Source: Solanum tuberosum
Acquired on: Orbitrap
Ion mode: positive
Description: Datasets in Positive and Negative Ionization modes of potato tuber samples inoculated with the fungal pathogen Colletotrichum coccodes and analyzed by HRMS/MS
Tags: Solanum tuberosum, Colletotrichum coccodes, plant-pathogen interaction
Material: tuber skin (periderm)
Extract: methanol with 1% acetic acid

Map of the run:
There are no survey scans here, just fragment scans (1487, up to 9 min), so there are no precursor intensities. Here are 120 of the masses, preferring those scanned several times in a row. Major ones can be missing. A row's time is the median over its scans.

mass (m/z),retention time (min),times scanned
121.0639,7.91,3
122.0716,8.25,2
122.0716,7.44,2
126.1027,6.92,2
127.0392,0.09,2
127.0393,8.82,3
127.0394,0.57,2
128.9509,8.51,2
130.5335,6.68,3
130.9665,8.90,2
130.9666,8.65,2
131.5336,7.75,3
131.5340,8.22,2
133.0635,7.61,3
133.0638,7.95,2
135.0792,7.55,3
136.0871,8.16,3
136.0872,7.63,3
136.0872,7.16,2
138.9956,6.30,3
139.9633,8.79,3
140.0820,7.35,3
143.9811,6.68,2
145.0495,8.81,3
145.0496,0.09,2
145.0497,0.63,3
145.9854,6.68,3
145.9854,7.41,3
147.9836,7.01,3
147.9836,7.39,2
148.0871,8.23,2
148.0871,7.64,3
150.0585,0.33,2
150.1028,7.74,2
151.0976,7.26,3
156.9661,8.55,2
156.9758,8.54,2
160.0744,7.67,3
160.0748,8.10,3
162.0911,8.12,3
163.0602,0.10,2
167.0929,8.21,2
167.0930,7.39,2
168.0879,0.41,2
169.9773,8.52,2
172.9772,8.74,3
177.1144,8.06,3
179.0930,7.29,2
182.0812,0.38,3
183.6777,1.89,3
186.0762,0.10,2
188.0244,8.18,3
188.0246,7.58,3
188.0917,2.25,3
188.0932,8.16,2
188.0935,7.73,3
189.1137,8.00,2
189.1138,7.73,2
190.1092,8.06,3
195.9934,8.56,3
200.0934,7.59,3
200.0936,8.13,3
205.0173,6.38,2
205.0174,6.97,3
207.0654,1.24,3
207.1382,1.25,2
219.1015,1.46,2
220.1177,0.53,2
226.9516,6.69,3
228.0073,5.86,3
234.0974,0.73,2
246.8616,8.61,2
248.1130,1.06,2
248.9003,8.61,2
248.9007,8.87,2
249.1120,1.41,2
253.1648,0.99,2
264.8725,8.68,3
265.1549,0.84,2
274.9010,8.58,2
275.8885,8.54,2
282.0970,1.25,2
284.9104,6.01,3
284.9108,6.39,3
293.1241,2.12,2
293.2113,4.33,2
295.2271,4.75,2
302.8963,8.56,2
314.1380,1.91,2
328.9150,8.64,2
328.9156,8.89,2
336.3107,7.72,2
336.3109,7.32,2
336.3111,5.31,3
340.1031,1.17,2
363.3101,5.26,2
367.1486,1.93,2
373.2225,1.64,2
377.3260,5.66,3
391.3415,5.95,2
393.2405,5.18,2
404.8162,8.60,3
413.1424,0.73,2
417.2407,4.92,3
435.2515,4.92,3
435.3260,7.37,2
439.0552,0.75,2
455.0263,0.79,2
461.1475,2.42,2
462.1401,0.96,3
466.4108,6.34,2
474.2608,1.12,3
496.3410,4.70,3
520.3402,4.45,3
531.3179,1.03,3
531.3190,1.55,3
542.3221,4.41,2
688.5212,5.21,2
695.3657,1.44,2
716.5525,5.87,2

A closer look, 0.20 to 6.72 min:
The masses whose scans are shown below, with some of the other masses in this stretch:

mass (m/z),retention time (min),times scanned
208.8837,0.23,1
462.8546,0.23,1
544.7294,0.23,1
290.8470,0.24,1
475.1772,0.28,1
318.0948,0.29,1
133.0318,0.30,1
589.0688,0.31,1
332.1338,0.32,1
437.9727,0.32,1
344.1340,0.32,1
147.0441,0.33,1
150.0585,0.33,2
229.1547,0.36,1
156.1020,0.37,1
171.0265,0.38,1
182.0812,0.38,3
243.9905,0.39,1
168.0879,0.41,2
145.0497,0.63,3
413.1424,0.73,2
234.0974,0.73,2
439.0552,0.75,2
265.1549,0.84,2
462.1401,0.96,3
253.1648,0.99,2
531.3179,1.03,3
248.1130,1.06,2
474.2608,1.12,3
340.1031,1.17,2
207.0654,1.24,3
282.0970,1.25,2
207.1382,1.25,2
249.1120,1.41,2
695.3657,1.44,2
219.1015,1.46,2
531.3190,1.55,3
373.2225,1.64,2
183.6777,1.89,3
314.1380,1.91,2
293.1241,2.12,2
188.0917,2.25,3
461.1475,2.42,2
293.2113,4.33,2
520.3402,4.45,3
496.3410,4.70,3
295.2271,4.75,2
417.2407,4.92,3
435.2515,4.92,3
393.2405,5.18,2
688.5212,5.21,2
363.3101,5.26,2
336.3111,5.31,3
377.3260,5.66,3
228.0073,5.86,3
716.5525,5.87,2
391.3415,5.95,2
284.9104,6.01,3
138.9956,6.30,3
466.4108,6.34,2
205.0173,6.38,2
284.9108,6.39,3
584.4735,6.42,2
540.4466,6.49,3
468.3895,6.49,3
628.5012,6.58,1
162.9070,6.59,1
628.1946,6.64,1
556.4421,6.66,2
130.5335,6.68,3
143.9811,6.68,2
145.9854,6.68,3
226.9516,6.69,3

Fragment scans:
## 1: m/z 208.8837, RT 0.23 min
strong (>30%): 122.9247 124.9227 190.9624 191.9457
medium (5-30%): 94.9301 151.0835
Likely inorganic or metal-containing ion. (p = 0.80)

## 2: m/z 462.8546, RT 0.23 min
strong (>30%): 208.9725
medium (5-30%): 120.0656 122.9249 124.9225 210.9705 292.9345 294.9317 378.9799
Likely inorganic or metal-containing ion. (p = 0.80)

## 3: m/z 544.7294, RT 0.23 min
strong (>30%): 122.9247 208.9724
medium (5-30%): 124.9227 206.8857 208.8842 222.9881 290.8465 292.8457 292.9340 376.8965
Likely inorganic or metal-containing ion. (p = 0.80)

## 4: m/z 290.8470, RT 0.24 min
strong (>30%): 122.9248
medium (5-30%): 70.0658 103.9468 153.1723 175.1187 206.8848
Likely inorganic or metal-containing ion. (p = 0.80)

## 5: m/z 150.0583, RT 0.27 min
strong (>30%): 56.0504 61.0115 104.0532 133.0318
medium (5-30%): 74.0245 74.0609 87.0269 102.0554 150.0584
Neutral losses: H3N (ammonia) to 133.0318, CH2O2 (formic acid (or H2O + CO)) to 104.0532. Putatively Methionine (C5H11NO2S, [M+H]+): CSCCC(N)C(=O)O. Compound class: Carboxylic acids and derivatives.

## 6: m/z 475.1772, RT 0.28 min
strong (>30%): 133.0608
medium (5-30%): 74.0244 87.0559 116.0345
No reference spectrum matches. Ranked ion formulas (unconfirmed): C16H31N2O14+ 0.37. Small ions: 116.0345 C4H6NO3+, 87.0559 C3H7N2O+, 74.0244 C2H4NO2+.

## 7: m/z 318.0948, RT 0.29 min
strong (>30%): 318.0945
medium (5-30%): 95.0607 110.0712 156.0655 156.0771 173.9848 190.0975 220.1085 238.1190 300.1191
Ion formula C11H21KNO7+; adduct and structure open. This ion alone may not settle the call.

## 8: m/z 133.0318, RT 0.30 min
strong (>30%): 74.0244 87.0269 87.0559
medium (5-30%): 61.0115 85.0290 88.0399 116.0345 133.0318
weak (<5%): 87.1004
Comes out with scan 5, and together they fit one molecule, C5H11NO2S, as [M+H]+ there and [M+H-NH3]+ here. The ion is then C5H9O2S+.

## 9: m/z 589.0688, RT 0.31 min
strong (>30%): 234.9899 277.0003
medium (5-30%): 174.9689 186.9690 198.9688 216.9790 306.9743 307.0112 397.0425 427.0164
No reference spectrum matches. No confident formula. Losses from the precursor: C6H10O5 to 427.0164.

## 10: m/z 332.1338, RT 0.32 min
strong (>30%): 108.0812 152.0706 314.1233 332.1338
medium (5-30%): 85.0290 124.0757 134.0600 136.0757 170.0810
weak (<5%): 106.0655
Peaks explained: 314.1233 C14H20NO7+, 170.0810 C8H12NO3+, 152.0706 C8H10NO2+, 136.0757 C8H10NO+, 108.0812 C7H10N+, 85.0290 C4H5O2+. Tentatively Pyridoxine + O-Hex, Cc1ncc(COC2OC(CO)C(O)C(O)C2O)c(CO)c1O or a related isomer (C14H21NO8, [M+H]+). (p = 0.68). Likely class: Pyridines and derivatives.
Possible structures for C14H21NO8 [M+H]+ (probability): Pyridoxine + O-Hex, Cc1ncc(COC2OC(CO)C(O)C(O)C2O)c(CO)c1O 0.24 | Cc1ncc(COCC2OC(O)C(O)C(O)C2O)c(CO)c1O 0.06 | Cc1ncc(COC2(CO)OC(CO)C(O)C2O)c(CO)c1O 0.04 | not listed 0.66

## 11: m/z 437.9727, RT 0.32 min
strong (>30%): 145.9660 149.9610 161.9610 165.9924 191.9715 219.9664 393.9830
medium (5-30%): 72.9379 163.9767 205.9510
Likely inorganic or metal-containing ion. (p = 0.80)

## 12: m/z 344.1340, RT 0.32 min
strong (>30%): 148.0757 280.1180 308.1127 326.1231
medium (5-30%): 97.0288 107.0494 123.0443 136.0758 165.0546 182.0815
Fragment formulas: 326.1231 C15H20NO7+, 308.1127 C15H18NO6+, 280.1180 C14H18NO5+. Ion C15H22NO8+, likely [M+H]+ of C15H21NO8; structure open. (p = 0.99). Likely class: Carboxylic acids and derivatives.
Possible structures for C15H21NO8 [M+H]+ (probability): N-(1-deoxy-fructopyranos-1-yl)-tyrosine betaine, O=C(O)C(Cc1ccc(O)cc1)NCC1(O)OCC(O)C(O)C1O 0.18 | N-Fructosyl tyrosine, O=C(O)C(Cc1ccc(O)cc1)NCC1(O)OC(CO)C(O)C1O 0.17 | O=C(O)C(Cc1ccc(O)cc1)NCC(=O)C(O)C(O)C(O)CO 0.03 | not listed 0.62

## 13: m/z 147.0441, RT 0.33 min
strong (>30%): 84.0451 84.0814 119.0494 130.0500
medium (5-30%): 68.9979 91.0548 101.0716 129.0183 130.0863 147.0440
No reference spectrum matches. No confident formula. Losses from the precursor: CO to 119.0494. Small ions: 91.0548 C7H7+, 84.0814 C5H10N+, 84.0451 C4H6NO+. Commonly read as 91.0548 (benzyl or tropylium), 84.0814 (lysine or pipecolate immonium), 84.0451 (glutamate or glutamine fragment), though other structures fit.

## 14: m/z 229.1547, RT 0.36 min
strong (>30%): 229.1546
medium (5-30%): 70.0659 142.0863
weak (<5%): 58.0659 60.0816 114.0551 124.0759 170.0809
Fragments: 142.0863 C7H12NO2+, 124.0759 C7H10NO+, 114.0551 C5H8NO2+, 70.0659 C4H8N+, 60.0816 C3H10N+, 58.0659 C3H8N+. Likely Tmap, CC(C(=O)N1CCCC1C(=O)[O-])[N+](C)(C)C (C11H21N2O3, [M]+). (p = 0.70). Likely class: Carboxylic acids and derivatives.
Possible structures for C11H20N2O3 [M]+ (probability): Tmap, CC(C(=O)N1CCCC1C(=O)[O-])[N+](C)(C)C 0.70 | not listed 0.30

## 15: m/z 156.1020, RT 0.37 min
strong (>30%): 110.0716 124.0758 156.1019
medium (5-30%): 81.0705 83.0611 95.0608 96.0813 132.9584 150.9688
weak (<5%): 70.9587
Ion formula C8H14NO2+; adduct and structure open. A better scan would help confirm this.

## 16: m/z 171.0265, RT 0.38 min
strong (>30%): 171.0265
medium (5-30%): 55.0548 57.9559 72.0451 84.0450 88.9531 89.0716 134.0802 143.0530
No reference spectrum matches. No confident formula.

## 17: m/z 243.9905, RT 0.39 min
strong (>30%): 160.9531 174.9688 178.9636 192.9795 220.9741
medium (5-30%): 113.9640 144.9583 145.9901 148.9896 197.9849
Likely inorganic or metal-containing ion. (p = 0.80)

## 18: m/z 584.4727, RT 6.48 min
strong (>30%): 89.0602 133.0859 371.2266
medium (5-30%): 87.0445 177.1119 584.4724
Fragment formulas: 371.2266 C16H35O9+, 89.0602 C4H9O2+. Tentatively CCCCCCCCCCCCCCOCCOCCOCCOCCOCCOCCOCCOCCO or a related isomer (C30H62O9, [M+NH4]+). (p = 0.59) Likely class: Organooxygen compounds.

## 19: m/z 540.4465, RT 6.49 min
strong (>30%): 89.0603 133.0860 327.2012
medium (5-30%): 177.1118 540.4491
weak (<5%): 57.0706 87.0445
Fragments: 327.2012 C14H31O8+, 87.0445 C4H7O2+, 57.0706 C4H9+. Tentatively CCCCCCCCCCCCCCOCCOCCOCCOCCOCCOCCOCCO or a related isomer (C28H58O8, [M+NH4]+). (p = 0.61) Likely class: Organooxygen compounds.

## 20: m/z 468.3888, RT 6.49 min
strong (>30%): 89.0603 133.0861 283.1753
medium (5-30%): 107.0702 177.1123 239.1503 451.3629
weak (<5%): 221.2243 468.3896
Assigned ions: 451.3629 C24H51O7+, 283.1753 C12H27O7+, 239.1503 C10H23O6+, 107.0702 C4H11O3+. Ion C24H54NO7+, likely [M+NH4]+ of C24H50O7; structure open. (p = 0.83). Likely class: Organooxygen compounds.
Possible structures for C24H50O7 [M+NH4]+ (probability): Hexaethylene glycol monododecyl ether, CCCCCCCCCCCCOCCOCCOCCOCCOCCOCCO 0.38 | CCCCCCCCCCC(C)OCCOCCOCCOCCOCCOCCO (in silico) 0.05 | not listed 0.57

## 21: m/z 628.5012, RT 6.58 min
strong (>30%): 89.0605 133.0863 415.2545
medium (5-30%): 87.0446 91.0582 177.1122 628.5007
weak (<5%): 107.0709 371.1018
Peaks explained: 415.2545 C18H39O10+, 133.0863 C6H13O3+, 89.0605 C4H9O2+. Tentatively CCCCCCCCCCCCCCOCCOCCOCCOCCOCCOCCOCCOCCOCCO or a related isomer (C32H66O10, [M+NH4]+). (p = 0.63) Likely class: Organooxygen compounds.

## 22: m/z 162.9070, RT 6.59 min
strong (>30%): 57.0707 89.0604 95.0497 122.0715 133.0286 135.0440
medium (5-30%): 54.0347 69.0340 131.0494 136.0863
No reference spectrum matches. No confident formula.

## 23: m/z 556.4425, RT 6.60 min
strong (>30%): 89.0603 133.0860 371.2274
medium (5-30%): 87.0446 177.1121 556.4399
Fragments: 371.2274 C16H35O9+, 133.0860 C6H13O3+, 89.0603 C4H9O2+. [M+NH4]+ of C28H58O9; probably Octaethylene glycol monododecyl ether, CCCCCCCCCCCCOCCOCCOCCOCCOCCOCCOCCOCCO or a near isomer. (p = 0.74) Likely class: Organooxygen compounds.

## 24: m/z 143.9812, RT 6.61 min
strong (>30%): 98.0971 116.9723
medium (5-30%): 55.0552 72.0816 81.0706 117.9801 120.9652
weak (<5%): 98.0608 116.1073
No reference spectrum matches. No confident formula.

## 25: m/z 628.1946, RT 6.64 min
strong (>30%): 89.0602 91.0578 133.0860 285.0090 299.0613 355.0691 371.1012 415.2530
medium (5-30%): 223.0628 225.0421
Likely siloxane background ion. A better scan would help confirm this. (p = 0.93)

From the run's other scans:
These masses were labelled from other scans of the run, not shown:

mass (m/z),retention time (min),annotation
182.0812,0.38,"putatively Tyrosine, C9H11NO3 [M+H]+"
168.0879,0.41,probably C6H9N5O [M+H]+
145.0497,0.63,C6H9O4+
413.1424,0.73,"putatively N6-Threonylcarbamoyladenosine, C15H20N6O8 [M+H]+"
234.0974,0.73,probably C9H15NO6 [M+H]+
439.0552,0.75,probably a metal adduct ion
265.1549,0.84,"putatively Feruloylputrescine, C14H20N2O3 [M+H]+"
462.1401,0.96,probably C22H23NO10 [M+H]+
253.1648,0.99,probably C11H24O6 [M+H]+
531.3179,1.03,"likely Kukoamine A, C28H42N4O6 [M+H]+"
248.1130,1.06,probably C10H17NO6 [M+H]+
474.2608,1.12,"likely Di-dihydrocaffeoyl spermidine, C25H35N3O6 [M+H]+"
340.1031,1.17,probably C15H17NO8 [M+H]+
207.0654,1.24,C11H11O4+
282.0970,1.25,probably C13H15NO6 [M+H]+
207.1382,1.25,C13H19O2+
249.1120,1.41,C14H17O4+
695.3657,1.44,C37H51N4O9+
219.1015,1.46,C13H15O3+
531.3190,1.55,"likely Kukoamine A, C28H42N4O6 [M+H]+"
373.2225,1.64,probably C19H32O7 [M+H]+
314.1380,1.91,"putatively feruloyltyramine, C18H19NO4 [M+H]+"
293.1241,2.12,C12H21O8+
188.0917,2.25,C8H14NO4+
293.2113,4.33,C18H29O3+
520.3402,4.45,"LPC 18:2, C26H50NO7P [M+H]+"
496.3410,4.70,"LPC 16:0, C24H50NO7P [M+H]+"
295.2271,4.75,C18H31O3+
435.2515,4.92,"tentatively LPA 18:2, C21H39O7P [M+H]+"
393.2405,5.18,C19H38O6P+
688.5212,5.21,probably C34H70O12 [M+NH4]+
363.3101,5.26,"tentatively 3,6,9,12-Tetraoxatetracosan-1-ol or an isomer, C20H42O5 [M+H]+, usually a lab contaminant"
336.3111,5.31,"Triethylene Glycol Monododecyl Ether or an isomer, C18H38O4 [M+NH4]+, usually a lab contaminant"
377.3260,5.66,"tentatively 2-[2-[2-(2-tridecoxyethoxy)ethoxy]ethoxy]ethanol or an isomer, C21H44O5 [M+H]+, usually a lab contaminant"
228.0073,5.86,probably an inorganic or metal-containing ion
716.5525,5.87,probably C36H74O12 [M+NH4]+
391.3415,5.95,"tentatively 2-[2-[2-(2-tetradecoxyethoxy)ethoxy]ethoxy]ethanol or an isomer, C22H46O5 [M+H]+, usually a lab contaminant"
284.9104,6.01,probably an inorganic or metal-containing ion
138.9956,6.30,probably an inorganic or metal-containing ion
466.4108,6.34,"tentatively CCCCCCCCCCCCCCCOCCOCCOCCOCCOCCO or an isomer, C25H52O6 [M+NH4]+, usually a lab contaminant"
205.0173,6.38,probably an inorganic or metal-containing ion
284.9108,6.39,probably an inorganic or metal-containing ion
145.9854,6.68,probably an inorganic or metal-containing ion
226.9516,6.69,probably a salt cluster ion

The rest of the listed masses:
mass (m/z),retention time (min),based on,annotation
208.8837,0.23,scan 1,probably an inorganic or metal-containing ion
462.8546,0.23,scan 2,probably an inorganic or metal-containing ion
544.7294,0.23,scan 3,probably an inorganic or metal-containing ion
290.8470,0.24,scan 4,probably an inorganic or metal-containing ion
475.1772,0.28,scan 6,unknown
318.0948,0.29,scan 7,probably C11H21KNO7+
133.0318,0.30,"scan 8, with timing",probably [M+H-NH3]+ of the molecule that gives 150.0585 (putatively Methionine)
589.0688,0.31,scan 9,unknown
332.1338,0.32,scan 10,"tentatively Pyridoxine + O-Hex or an isomer, C14H21NO8 [M+H]+"
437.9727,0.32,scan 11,probably an inorganic or metal-containing ion
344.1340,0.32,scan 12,probably C15H21NO8 [M+H]+
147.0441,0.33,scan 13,unknown
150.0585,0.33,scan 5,"putatively Methionine, C5H11NO2S [M+H]+"
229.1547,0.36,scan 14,"likely Tmap, C11H21N2O3 [M]+"
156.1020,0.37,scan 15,probably C8H14NO2+
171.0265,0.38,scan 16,unknown
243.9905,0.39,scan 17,probably an inorganic or metal-containing ion
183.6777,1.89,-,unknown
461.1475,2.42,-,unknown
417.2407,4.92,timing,probably [M+H-H2O]+ of the molecule that gives 435.2515 (tentatively LPA 18:2)
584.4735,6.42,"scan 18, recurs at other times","tentatively CCCCCCCCCCCCCCOCCOCCOCCOCCOCCOCCOCCOCCO or an isomer, C30H62O9 [M+NH4]+, usually a lab contaminant (perhaps background, or a peak's tail)"
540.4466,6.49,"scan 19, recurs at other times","tentatively CCCCCCCCCCCCCCOCCOCCOCCOCCOCCOCCOCCO or an isomer, C28H58O8 [M+NH4]+, usually a lab contaminant (perhaps background, or a peak's tail)"
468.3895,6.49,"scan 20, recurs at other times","probably C24H50O7 [M+NH4]+ (perhaps background, or a peak's tail)"
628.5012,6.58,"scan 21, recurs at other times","tentatively CCCCCCCCCCCCCCOCCOCCOCCOCCOCCOCCOCCOCCOCCO or an isomer, C32H66O10 [M+NH4]+, usually a lab contaminant (perhaps background, or a peak's tail)"
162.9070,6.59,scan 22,unknown
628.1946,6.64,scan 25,probably a siloxane background ion
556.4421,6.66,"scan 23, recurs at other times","likely Octaethylene glycol monododecyl ether or an isomer, C28H58O9 [M+NH4]+, usually a lab contaminant (perhaps background, or a peak's tail)"
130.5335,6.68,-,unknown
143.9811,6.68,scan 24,unknown

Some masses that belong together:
- At 0.33 min, 2 masses probably come from one molecule, putatively Methionine (C5H11NO2S): 150.0585 [M+H]+ and 133.0318 [M+H-NH3]+.
- At 4.92 min, 2 masses probably come from one molecule, tentatively LPA 18:2 (C21H39O7P): 435.2515 [M+H]+ and 417.2407 [M+H-H2O]+.